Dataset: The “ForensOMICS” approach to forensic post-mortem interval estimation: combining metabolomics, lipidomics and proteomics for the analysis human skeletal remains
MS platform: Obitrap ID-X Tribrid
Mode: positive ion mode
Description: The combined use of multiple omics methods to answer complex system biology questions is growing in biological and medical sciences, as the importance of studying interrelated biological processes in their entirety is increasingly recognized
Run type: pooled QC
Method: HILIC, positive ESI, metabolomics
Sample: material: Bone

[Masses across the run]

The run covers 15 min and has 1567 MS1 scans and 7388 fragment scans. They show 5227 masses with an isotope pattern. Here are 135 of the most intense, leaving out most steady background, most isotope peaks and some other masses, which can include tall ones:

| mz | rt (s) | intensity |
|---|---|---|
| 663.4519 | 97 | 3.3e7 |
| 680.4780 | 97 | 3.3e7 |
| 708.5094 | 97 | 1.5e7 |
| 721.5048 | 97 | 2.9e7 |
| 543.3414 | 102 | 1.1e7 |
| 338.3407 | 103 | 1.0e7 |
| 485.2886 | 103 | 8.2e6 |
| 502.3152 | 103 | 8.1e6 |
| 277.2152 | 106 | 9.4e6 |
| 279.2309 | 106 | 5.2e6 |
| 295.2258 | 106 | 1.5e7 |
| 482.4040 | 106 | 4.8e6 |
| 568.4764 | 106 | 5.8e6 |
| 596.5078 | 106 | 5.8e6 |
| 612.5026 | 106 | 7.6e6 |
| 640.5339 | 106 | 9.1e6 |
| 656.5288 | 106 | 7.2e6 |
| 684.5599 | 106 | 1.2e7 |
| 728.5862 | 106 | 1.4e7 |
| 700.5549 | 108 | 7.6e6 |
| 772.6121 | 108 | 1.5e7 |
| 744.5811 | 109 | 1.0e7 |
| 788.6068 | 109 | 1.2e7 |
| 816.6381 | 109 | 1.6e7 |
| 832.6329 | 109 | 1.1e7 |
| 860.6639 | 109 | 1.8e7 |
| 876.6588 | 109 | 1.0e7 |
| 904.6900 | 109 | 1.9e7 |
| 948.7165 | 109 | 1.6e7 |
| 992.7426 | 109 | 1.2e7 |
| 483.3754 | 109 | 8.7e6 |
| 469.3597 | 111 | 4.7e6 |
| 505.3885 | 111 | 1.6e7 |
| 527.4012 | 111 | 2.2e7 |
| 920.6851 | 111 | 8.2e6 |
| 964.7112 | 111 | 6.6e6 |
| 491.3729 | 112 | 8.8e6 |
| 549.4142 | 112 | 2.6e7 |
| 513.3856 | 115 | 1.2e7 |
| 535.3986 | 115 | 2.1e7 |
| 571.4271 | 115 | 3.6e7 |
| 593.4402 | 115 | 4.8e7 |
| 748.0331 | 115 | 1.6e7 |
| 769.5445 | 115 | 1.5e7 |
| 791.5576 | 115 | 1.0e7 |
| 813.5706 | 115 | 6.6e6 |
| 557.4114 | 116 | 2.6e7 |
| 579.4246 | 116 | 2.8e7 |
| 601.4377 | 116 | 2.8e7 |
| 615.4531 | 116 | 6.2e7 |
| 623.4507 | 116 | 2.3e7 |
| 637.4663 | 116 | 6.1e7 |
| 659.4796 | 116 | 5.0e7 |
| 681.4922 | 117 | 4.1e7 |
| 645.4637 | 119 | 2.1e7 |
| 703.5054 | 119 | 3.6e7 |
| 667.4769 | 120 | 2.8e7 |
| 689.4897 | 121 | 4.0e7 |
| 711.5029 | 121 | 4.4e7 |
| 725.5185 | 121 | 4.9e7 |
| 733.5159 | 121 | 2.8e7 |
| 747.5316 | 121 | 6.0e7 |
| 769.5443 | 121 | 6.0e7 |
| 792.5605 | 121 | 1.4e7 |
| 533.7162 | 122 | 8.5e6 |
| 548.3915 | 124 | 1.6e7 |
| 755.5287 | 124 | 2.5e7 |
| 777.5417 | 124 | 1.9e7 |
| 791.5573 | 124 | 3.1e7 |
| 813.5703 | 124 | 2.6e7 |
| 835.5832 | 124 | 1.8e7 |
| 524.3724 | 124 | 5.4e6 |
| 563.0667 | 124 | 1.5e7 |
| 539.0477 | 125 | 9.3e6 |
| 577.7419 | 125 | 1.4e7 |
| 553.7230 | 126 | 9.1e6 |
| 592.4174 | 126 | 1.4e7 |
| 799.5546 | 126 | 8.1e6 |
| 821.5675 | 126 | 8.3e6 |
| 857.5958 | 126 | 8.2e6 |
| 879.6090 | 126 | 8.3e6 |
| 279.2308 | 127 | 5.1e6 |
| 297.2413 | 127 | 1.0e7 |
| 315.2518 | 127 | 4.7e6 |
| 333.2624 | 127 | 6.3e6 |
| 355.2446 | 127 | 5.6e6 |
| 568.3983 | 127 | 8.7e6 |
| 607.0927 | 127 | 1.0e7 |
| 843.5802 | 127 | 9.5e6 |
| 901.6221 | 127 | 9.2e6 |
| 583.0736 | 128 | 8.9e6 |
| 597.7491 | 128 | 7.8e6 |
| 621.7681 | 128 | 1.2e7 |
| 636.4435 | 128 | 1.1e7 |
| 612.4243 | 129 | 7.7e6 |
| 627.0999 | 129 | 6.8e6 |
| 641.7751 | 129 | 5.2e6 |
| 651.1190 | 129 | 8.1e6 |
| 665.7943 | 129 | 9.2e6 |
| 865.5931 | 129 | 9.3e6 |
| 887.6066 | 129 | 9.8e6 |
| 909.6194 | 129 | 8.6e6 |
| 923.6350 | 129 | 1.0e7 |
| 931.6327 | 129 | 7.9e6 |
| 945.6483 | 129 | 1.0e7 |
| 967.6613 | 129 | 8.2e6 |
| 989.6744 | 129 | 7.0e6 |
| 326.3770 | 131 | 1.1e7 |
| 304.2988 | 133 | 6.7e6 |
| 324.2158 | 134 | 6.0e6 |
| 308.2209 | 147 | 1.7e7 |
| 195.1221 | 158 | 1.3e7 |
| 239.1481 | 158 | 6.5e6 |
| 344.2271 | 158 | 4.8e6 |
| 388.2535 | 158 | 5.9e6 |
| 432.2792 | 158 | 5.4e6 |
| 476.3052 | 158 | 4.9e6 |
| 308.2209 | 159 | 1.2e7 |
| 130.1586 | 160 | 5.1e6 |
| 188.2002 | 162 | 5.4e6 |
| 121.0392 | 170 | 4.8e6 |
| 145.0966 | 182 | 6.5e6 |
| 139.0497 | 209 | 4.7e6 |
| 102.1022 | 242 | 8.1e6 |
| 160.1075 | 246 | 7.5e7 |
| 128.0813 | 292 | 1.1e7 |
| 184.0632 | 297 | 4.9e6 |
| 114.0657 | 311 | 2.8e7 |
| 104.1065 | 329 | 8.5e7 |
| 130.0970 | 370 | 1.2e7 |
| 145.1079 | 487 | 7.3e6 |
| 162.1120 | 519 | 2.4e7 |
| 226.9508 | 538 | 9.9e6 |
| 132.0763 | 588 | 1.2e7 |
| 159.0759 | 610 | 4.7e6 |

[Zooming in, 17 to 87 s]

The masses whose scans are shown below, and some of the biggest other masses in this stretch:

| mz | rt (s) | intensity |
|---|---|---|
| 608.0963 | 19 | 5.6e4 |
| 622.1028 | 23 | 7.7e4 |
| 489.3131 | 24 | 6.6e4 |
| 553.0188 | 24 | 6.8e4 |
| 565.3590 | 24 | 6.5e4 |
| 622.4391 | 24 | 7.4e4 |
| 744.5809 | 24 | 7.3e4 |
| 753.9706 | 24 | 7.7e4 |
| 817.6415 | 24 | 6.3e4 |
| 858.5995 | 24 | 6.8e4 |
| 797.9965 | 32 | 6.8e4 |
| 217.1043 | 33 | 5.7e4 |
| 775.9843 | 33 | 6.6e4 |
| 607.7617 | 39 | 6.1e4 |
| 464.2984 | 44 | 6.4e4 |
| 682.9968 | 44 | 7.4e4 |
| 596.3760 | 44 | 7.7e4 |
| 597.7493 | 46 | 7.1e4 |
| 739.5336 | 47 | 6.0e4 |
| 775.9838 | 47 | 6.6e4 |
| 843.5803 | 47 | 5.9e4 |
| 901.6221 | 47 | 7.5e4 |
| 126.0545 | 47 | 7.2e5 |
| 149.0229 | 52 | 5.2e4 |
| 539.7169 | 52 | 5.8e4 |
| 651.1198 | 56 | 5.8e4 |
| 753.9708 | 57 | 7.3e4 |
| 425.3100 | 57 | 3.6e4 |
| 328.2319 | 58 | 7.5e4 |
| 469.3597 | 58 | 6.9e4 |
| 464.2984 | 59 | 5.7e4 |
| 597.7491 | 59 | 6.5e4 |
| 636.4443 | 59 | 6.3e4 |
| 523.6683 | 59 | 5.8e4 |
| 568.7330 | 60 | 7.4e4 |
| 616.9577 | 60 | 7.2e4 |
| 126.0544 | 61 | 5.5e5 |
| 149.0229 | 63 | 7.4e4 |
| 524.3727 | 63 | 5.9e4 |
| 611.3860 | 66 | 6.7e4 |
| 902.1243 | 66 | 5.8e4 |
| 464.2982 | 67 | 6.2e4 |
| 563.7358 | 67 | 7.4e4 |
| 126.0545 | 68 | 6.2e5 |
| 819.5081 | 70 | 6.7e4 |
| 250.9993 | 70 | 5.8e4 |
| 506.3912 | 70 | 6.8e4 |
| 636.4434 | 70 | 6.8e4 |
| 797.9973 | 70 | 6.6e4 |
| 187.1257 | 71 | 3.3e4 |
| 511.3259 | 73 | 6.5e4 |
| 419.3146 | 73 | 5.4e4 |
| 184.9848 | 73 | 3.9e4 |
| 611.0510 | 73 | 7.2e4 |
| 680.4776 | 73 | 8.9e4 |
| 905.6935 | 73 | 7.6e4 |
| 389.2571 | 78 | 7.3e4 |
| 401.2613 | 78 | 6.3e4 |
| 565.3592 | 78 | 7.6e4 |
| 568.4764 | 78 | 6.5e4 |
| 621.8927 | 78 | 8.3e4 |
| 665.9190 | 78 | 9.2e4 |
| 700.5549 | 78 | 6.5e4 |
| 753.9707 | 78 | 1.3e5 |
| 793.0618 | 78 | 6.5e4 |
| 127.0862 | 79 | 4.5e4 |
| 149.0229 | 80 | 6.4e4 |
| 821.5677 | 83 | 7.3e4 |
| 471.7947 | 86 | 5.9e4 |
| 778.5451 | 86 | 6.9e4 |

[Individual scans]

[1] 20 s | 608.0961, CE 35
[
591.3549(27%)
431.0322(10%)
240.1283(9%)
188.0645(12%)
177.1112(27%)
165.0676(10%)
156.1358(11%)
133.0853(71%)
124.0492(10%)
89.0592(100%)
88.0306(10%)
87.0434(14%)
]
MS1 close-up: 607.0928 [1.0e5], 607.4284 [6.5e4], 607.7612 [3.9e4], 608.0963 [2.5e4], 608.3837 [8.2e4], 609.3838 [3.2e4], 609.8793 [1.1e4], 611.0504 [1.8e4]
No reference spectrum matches. No confident formula. The spectrum may be mixed.

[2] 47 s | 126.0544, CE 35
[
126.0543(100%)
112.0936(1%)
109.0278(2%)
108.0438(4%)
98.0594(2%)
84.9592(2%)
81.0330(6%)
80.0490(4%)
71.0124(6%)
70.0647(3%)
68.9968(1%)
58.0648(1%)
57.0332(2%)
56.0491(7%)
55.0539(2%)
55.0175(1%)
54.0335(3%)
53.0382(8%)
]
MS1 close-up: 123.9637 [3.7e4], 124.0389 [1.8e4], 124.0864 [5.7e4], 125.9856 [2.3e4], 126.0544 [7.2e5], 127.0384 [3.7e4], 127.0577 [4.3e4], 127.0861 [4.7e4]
Composition C6H8NO2+; not identified further.
Peak formulas, by exact mass:
m/z 53.0382 C4H5+ (loss of C2H3NO2)
m/z 54.0335 C3H4N+ (loss of C3H4O2)
m/z 55.0175 C3H3O+ (loss of C3H5NO)
m/z 55.0539 C4H7+ (loss of C2HNO2)
m/z 56.0491 C3H6N+ (loss of C3H2O2)
m/z 57.0332 C3H5O+ (loss of C3H3NO)
m/z 68.9968 C3HO2+ (loss of C3H7N)
m/z 70.0647 C4H8N+ (loss of C2O2)
m/z 71.0124 C3H3O2+ (loss of C3H5N)
m/z 80.0490 C5H6N+ (loss of CH2O2)
m/z 81.0330 C5H5O+ (loss of CH3NO)
m/z 98.0594 C5H8NO+ (loss of CO)
m/z 108.0438 C6H6NO+ (loss of H2O)
m/z 109.0278 C6H5O2+ (loss of NH3)
m/z 126.0543 C6H8NO2+ (precursor)

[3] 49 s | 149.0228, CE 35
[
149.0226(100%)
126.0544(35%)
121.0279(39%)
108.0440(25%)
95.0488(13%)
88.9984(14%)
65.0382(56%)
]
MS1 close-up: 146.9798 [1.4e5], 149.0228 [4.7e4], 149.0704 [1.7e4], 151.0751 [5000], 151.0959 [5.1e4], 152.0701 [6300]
Composition C8H5O3+; not identified further.
Peak formulas, by exact mass:
m/z 65.0382 C5H5+ (loss of C3O3)
m/z 121.0279 C7H5O2+ (loss of CO)
m/z 149.0226 C8H5O3+ (precursor)

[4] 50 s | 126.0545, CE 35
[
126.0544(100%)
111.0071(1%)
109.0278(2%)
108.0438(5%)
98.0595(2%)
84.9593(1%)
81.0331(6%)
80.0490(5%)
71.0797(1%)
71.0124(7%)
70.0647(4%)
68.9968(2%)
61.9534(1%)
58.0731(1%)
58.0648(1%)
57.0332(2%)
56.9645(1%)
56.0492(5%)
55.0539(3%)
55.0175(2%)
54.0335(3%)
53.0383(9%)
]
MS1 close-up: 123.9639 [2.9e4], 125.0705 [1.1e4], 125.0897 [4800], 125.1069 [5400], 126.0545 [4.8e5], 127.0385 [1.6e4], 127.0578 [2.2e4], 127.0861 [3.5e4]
Composition C6H8NO2+; not identified further.
Peak formulas, by exact mass:
m/z 53.0383 C4H5+ (loss of C2H3NO2)
m/z 54.0335 C3H4N+ (loss of C3H4O2)
m/z 55.0175 C3H3O+ (loss of C3H5NO)
m/z 55.0539 C4H7+ (loss of C2HNO2)
m/z 56.0492 C3H6N+ (loss of C3H2O2)
m/z 57.0332 C3H5O+ (loss of C3H3NO)
m/z 68.9968 C3HO2+ (loss of C3H7N)
m/z 70.0647 C4H8N+ (loss of C2O2)
m/z 71.0124 C3H3O2+ (loss of C3H5N)
m/z 80.0490 C5H6N+ (loss of CH2O2)
m/z 81.0331 C5H5O+ (loss of CH3NO)
m/z 98.0595 C5H8NO+ (loss of CO)
m/z 108.0438 C6H6NO+ (loss of H2O)
m/z 109.0278 C6H5O2+ (loss of NH3)
m/z 126.0544 C6H8NO2+ (precursor)

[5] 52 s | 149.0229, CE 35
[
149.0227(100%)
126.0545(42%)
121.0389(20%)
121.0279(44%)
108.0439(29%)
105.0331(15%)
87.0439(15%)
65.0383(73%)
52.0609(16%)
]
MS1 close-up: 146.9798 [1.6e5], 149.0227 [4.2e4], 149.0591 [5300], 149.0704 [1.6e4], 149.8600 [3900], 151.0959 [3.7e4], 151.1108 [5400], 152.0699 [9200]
Composition C8H5O3+; not identified further.
Peak formulas, by exact mass:
m/z 65.0383 C5H5+ (loss of C3O3)
m/z 105.0331 C7H5O+ (loss of CO2)
m/z 121.0279 C7H5O2+ (loss of CO)
m/z 149.0227 C8H5O3+ (precursor)

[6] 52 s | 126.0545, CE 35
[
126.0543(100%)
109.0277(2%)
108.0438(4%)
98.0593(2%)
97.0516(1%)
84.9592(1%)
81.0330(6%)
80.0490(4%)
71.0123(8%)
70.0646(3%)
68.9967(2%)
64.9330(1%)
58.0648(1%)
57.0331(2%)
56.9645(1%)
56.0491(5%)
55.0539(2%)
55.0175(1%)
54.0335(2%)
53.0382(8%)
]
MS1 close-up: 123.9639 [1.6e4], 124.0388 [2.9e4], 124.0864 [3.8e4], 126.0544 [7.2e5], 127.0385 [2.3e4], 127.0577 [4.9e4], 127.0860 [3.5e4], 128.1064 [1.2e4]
Composition C6H8NO2+; not identified further.
Peak formulas, by exact mass:
m/z 53.0382 C4H5+ (loss of C2H3NO2)
m/z 54.0335 C3H4N+ (loss of C3H4O2)
m/z 55.0175 C3H3O+ (loss of C3H5NO)
m/z 55.0539 C4H7+ (loss of C2HNO2)
m/z 56.0491 C3H6N+ (loss of C3H2O2)
m/z 57.0331 C3H5O+ (loss of C3H3NO)
m/z 68.9967 C3HO2+ (loss of C3H7N)
m/z 70.0646 C4H8N+ (loss of C2O2)
m/z 71.0123 C3H3O2+ (loss of C3H5N)
m/z 80.0490 C5H6N+ (loss of CH2O2)
m/z 81.0330 C5H5O+ (loss of CH3NO)
m/z 98.0593 C5H8NO+ (loss of CO)
m/z 108.0438 C6H6NO+ (loss of H2O)
m/z 109.0277 C6H5O2+ (loss of NH3)
m/z 126.0543 C6H8NO2+ (precursor)

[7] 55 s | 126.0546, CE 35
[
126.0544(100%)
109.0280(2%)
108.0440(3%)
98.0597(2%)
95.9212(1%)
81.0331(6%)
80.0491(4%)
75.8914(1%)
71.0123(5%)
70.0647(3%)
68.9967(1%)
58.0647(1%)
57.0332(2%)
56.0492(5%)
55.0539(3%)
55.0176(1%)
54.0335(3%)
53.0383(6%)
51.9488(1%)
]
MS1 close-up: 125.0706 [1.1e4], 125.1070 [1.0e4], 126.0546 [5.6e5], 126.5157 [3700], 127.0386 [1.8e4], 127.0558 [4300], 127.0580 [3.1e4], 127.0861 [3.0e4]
Composition C6H8NO2+; not identified further.
Peak formulas, by exact mass:
m/z 53.0383 C4H5+ (loss of C2H3NO2)
m/z 54.0335 C3H4N+ (loss of C3H4O2)
m/z 55.0176 C3H3O+ (loss of C3H5NO)
m/z 55.0539 C4H7+ (loss of C2HNO2)
m/z 56.0492 C3H6N+ (loss of C3H2O2)
m/z 57.0332 C3H5O+ (loss of C3H3NO)
m/z 68.9967 C3HO2+ (loss of C3H7N)
m/z 70.0647 C4H8N+ (loss of C2O2)
m/z 71.0123 C3H3O2+ (loss of C3H5N)
m/z 80.0491 C5H6N+ (loss of CH2O2)
m/z 81.0331 C5H5O+ (loss of CH3NO)
m/z 98.0597 C5H8NO+ (loss of CO)
m/z 108.0440 C6H6NO+ (loss of H2O)
m/z 109.0280 C6H5O2+ (loss of NH3)
m/z 126.0544 C6H8NO2+ (precursor)

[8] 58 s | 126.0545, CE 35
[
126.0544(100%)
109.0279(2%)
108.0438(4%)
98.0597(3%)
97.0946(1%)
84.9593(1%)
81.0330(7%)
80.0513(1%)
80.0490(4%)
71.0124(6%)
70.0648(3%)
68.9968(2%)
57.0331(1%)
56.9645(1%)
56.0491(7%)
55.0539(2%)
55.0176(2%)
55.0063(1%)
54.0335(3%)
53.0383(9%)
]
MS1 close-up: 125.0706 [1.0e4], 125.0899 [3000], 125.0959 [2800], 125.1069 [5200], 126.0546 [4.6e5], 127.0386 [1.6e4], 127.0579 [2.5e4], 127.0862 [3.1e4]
Composition C6H8NO2+; not identified further.
Peak formulas, by exact mass:
m/z 53.0383 C4H5+ (loss of C2H3NO2)
m/z 54.0335 C3H4N+ (loss of C3H4O2)
m/z 55.0176 C3H3O+ (loss of C3H5NO)
m/z 55.0539 C4H7+ (loss of C2HNO2)
m/z 56.0491 C3H6N+ (loss of C3H2O2)
m/z 57.0331 C3H5O+ (loss of C3H3NO)
m/z 68.9968 C3HO2+ (loss of C3H7N)
m/z 70.0648 C4H8N+ (loss of C2O2)
m/z 71.0124 C3H3O2+ (loss of C3H5N)
m/z 80.0490 C5H6N+ (loss of CH2O2)
m/z 81.0330 C5H5O+ (loss of CH3NO)
m/z 98.0597 C5H8NO+ (loss of CO)
m/z 108.0438 C6H6NO+ (loss of H2O)
m/z 109.0279 C6H5O2+ (loss of NH3)
m/z 126.0544 C6H8NO2+ (precursor)

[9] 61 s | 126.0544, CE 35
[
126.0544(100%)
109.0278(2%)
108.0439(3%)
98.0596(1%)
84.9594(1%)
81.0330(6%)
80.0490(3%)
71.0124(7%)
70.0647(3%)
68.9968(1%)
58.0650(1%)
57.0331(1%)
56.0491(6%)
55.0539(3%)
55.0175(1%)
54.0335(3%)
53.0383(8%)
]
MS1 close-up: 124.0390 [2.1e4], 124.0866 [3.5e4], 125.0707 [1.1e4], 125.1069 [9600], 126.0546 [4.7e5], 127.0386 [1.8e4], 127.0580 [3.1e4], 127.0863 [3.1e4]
Composition C6H8NO2+; not identified further.
Peak formulas, by exact mass:
m/z 53.0383 C4H5+ (loss of C2H3NO2)
m/z 54.0335 C3H4N+ (loss of C3H4O2)
m/z 55.0175 C3H3O+ (loss of C3H5NO)
m/z 55.0539 C4H7+ (loss of C2HNO2)
m/z 56.0491 C3H6N+ (loss of C3H2O2)
m/z 57.0331 C3H5O+ (loss of C3H3NO)
m/z 68.9968 C3HO2+ (loss of C3H7N)
m/z 70.0647 C4H8N+ (loss of C2O2)
m/z 71.0124 C3H3O2+ (loss of C3H5N)
m/z 80.0490 C5H6N+ (loss of CH2O2)
m/z 81.0330 C5H5O+ (loss of CH3NO)
m/z 98.0596 C5H8NO+ (loss of CO)
m/z 108.0439 C6H6NO+ (loss of H2O)
m/z 109.0278 C6H5O2+ (loss of NH3)
m/z 126.0544 C6H8NO2+ (precursor)

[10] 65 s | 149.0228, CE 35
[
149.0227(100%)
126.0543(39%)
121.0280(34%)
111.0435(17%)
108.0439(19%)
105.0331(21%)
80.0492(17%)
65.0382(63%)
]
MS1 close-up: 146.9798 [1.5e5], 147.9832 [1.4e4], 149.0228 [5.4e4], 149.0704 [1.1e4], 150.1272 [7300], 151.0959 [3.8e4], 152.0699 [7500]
Composition C8H5O3+; not identified further.
Peak formulas, by exact mass:
m/z 65.0382 C5H5+ (loss of C3O3)
m/z 105.0331 C7H5O+ (loss of CO2)
m/z 121.0280 C7H5O2+ (loss of CO)
m/z 149.0227 C8H5O3+ (precursor)

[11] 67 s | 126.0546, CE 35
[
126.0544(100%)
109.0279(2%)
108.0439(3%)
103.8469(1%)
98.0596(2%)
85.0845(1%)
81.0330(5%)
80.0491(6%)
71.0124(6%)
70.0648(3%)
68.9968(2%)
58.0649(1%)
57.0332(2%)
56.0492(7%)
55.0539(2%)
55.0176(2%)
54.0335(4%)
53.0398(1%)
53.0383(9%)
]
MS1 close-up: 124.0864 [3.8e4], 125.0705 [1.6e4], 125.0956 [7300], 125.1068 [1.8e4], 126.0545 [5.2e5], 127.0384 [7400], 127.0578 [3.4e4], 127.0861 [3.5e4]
Composition C6H8NO2+; not identified further.
Peak formulas, by exact mass:
m/z 53.0383 C4H5+ (loss of C2H3NO2)
m/z 54.0335 C3H4N+ (loss of C3H4O2)
m/z 55.0176 C3H3O+ (loss of C3H5NO)
m/z 55.0539 C4H7+ (loss of C2HNO2)
m/z 56.0492 C3H6N+ (loss of C3H2O2)
m/z 57.0332 C3H5O+ (loss of C3H3NO)
m/z 68.9968 C3HO2+ (loss of C3H7N)
m/z 70.0648 C4H8N+ (loss of C2O2)
m/z 71.0124 C3H3O2+ (loss of C3H5N)
m/z 80.0491 C5H6N+ (loss of CH2O2)
m/z 81.0330 C5H5O+ (loss of CH3NO)
m/z 98.0596 C5H8NO+ (loss of CO)
m/z 108.0439 C6H6NO+ (loss of H2O)
m/z 109.0279 C6H5O2+ (loss of NH3)
m/z 126.0544 C6H8NO2+ (precursor)

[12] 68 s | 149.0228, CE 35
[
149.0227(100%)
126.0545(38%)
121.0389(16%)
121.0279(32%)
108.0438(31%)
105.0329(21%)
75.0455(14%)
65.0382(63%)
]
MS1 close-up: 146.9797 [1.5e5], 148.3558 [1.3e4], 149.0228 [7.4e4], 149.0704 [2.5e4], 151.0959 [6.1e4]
Composition C8H5O3+; not identified further.
Peak formulas, by exact mass:
m/z 65.0382 C5H5+ (loss of C3O3)
m/z 105.0329 C7H5O+ (loss of CO2)
m/z 121.0279 C7H5O2+ (loss of CO)
m/z 149.0227 C8H5O3+ (precursor)

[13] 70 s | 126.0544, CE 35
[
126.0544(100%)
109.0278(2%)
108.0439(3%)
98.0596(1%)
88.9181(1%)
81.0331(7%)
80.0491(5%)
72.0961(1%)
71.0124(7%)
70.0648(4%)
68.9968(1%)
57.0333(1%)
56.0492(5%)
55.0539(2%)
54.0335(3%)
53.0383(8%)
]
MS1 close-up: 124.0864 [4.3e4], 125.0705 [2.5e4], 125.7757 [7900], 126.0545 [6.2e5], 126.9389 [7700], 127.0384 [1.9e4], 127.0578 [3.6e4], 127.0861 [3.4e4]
Composition C6H8NO2+; not identified further.
Peak formulas, by exact mass:
m/z 53.0383 C4H5+ (loss of C2H3NO2)
m/z 54.0335 C3H4N+ (loss of C3H4O2)
m/z 55.0539 C4H7+ (loss of C2HNO2)
m/z 56.0492 C3H6N+ (loss of C3H2O2)
m/z 57.0333 C3H5O+ (loss of C3H3NO)
m/z 68.9968 C3HO2+ (loss of C3H7N)
m/z 70.0648 C4H8N+ (loss of C2O2)
m/z 71.0124 C3H3O2+ (loss of C3H5N)
m/z 80.0491 C5H6N+ (loss of CH2O2)
m/z 81.0331 C5H5O+ (loss of CH3NO)
m/z 98.0596 C5H8NO+ (loss of CO)
m/z 108.0439 C6H6NO+ (loss of H2O)
m/z 109.0278 C6H5O2+ (loss of NH3)
m/z 126.0544 C6H8NO2+ (precursor)

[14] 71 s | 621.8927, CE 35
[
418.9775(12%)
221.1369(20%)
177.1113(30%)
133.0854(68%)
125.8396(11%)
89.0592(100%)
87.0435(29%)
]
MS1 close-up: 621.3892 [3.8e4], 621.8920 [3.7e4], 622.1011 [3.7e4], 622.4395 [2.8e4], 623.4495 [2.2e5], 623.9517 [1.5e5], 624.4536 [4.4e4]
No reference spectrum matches. Tentative formulas, best first: C13H15BrClKN3O16+ 0.47. The spectrum may be mixed.

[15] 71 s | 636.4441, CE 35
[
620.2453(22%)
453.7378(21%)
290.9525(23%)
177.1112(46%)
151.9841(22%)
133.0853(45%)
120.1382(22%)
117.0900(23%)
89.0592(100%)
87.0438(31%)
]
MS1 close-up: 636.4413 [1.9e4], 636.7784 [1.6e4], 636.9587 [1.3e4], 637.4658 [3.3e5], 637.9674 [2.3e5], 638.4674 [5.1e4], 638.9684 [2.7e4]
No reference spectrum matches. Tentative formulas, best first: C36H62NO8+ 0.33. The spectrum may be mixed.

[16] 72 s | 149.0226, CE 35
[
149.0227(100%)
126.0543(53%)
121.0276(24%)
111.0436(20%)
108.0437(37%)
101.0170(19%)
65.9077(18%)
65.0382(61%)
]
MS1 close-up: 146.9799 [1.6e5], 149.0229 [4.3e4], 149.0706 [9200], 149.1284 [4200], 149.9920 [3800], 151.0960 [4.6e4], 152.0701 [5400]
Composition C8H5O3+; not identified further. May be an in-source fragment.

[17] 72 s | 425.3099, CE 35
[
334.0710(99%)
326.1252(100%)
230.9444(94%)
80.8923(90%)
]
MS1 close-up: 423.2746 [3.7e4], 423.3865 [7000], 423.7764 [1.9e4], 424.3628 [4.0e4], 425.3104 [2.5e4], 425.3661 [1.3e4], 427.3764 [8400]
Best ion formula, uncertain: C21H45O8+. A better scan would help confirm this. Much of the strong signal is not assigned to this ion.

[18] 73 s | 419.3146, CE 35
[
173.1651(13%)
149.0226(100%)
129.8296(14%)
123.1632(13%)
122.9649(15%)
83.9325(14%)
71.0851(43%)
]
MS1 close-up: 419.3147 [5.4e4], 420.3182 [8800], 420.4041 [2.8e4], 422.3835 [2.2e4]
C26H43O4+; most likely C26H42O4 as [M+H]+. No structure assigned. Class: Benzene and substituted derivatives.
Peak formulas, by exact mass:
m/z 71.0851 C5H11+
m/z 149.0226 C8H5O3+

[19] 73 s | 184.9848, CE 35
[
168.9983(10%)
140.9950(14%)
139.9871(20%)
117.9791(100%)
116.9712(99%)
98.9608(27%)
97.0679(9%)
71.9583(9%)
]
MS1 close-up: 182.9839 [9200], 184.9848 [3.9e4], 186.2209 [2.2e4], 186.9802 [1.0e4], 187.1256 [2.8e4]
Likely inorganic or metal-containing ion.

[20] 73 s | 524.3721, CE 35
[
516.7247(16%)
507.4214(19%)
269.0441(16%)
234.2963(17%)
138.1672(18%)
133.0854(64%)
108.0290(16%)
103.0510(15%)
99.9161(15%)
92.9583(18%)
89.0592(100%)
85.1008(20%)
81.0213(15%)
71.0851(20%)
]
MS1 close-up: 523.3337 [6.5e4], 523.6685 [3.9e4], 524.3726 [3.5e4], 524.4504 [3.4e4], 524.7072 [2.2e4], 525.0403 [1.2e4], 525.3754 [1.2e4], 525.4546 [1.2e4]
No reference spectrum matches. No confident formula. The spectrum may be mixed.

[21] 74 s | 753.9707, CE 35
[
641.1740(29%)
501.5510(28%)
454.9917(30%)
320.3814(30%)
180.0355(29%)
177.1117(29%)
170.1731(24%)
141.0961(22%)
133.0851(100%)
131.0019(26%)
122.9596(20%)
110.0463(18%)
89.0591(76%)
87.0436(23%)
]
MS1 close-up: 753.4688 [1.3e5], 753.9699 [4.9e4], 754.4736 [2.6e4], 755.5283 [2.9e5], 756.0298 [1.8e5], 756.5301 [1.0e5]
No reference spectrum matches. No confident formula. The spectrum may be mixed.

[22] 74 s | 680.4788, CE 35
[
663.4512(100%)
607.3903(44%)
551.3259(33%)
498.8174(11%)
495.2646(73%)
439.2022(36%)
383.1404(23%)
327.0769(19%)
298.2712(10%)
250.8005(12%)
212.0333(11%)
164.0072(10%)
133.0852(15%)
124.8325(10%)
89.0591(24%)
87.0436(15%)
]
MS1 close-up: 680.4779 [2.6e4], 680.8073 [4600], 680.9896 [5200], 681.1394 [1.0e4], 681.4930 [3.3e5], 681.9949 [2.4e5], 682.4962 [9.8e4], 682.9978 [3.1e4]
[M+NH4]+ of C42H63O4P; best candidate, uncertain: Tris(2,4-di-tert-butylphenyl)phosphate, CC(C)(C)c1ccc(OP(=O)(Oc2ccc(C(C)(C)C)cc2C(C)(C)C)Oc2ccc(C(C)(C)C)cc2C(C)(C)C)c(C(C)(C)C)c1. Class: Organic phosphoric acids and derivatives.
Structure candidates for C42H63O4P [M+NH4]+, most likely first:
Tris(2,4-di-tert-butylphenyl)phosphate, CC(C)(C)c1ccc(OP(=O)(Oc2ccc(C(C)(C)C)cc2C(C)(C)C)Oc2ccc(C(C)(C)C)cc2C(C)(C)C)c(C(C)(C)C)c1, p=51%
none of these, p=49%
Peak formulas, by exact mass:
m/z 327.0769 C18H16O4P+
m/z 439.2022 C26H32O4P+
m/z 495.2646 C30H40O4P+ (loss of C12H27N)
m/z 551.3259 C34H48O4P+ (loss of C8H19N)
m/z 663.4512 C42H64O4P+ (loss of NH3)

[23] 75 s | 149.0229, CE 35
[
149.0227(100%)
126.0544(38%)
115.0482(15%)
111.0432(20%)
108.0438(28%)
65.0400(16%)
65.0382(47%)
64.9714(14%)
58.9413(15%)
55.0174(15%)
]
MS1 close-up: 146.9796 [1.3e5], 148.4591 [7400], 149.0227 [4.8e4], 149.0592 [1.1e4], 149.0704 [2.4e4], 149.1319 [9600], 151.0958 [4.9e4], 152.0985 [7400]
Composition C8H5O3+; not identified further. May be an in-source fragment. The spectrum may be mixed.

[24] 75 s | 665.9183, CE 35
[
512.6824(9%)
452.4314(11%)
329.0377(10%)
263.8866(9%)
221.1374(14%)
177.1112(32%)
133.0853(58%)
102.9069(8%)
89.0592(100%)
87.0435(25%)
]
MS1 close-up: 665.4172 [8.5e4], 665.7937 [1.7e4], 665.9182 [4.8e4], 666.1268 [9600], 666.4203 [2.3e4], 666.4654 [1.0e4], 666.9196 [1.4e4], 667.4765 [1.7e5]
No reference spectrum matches. No confident formula. The spectrum may be mixed.

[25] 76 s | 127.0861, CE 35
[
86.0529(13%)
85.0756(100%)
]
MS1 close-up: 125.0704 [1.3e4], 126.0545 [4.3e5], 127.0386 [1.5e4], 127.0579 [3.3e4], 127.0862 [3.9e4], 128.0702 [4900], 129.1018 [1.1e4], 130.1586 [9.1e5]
C6H11N2O+; most likely C6H10N2O as [M+H]+. No structure assigned. A better scan would help confirm this. The spectrum may be mixed.
Peak formulas, by exact mass:
m/z 85.0756 C4H9N2+ (loss of C2H2O)

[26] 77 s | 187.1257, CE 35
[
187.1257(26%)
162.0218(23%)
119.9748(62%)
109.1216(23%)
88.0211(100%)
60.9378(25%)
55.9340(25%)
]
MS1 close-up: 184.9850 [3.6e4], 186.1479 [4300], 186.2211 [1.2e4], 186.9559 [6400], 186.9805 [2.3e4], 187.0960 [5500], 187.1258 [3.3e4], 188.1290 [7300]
Composition C9H19N2S+; not identified further. A better scan would help confirm this. Much of the strong signal is not assigned to this ion. The spectrum may be mixed.

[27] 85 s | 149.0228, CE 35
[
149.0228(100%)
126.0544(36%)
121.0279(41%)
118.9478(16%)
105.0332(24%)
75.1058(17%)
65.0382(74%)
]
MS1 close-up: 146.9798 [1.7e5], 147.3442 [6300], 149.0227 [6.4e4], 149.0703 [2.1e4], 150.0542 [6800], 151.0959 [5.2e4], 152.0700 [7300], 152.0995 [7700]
Composition C8H5O3+; not identified further.
Peak formulas, by exact mass:
m/z 65.0382 C5H5+ (loss of C3O3)
m/z 105.0332 C7H5O+ (loss of CO2)
m/z 121.0279 C7H5O2+ (loss of CO)
m/z 149.0228 C8H5O3+ (precursor)

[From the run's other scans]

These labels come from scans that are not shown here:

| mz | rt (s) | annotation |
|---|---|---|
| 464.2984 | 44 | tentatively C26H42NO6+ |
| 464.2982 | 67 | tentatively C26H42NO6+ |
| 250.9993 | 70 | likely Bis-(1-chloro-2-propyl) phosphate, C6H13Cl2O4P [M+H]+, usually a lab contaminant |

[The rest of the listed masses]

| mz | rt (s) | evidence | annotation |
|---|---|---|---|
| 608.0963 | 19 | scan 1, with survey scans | probably an isotope peak of 607.0931 |
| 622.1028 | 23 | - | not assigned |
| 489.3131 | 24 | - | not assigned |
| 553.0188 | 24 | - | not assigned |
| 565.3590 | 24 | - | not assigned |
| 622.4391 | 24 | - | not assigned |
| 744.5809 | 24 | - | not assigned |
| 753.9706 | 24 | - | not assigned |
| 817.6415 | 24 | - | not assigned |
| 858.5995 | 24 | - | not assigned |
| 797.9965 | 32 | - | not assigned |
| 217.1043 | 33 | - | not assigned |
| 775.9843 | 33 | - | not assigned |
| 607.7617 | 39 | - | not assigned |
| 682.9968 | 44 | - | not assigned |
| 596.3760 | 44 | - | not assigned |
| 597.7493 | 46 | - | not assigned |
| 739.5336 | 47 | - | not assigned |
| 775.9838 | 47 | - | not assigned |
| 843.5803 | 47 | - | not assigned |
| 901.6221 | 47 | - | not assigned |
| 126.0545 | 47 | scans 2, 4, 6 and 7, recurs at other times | C6H8NO2+ (perhaps background, or a peak's tail) |
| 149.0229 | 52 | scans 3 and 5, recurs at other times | C8H5O3+ (perhaps background, or a peak's tail) |
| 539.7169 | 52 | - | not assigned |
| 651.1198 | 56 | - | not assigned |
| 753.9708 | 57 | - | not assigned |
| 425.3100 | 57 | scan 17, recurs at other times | tentatively C21H45O8+ (the spectrum may be mixed) (perhaps background, or a peak's tail) |
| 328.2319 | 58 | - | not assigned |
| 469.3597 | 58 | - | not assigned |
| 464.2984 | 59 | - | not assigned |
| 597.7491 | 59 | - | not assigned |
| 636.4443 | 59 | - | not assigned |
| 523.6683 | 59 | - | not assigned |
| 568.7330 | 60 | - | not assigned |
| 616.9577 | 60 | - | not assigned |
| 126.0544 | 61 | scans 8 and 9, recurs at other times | C6H8NO2+ (perhaps background, or a peak's tail) |
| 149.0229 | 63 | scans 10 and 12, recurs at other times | C8H5O3+ (perhaps background, or a peak's tail) |
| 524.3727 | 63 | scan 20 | not assigned |
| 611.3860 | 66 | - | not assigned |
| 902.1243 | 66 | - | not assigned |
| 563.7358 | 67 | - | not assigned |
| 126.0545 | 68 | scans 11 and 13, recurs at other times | C6H8NO2+ (perhaps background, or a peak's tail) |
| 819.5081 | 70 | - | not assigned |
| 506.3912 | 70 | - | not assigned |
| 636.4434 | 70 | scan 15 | not assigned |
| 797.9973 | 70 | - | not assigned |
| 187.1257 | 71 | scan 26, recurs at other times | probably C9H19N2S+ (the spectrum may be mixed) (perhaps background, or a peak's tail) |
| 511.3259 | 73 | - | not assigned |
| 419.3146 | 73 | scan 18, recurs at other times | probably C26H42O4 [M+H]+ (perhaps background, or a peak's tail) |
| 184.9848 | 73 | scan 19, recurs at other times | probably an inorganic or metal-containing ion (perhaps background, or a peak's tail) |
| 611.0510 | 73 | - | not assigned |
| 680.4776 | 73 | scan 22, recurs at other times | tentatively Tris(2,4-di-tert-butylphenyl)phosphate, C42H63O4P [M+NH4]+, usually a lab contaminant (perhaps background, or a peak's tail) |
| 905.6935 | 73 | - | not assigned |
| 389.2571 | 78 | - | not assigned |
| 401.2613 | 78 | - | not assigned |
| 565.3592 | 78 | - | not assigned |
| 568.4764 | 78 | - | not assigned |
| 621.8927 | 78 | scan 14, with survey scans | probably an isotope peak of 621.3910 |
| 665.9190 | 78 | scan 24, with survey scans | probably an isotope peak of 665.4173 |
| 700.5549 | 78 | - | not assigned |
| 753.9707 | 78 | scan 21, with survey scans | probably an isotope peak of 753.4690 |
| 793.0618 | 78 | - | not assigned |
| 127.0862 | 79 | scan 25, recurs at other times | probably C6H10N2O [M+H]+ (the spectrum may be mixed) (perhaps background, or a peak's tail) |
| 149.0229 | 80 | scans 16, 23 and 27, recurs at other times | probably C8H5O3+ (perhaps background, or a peak's tail) |
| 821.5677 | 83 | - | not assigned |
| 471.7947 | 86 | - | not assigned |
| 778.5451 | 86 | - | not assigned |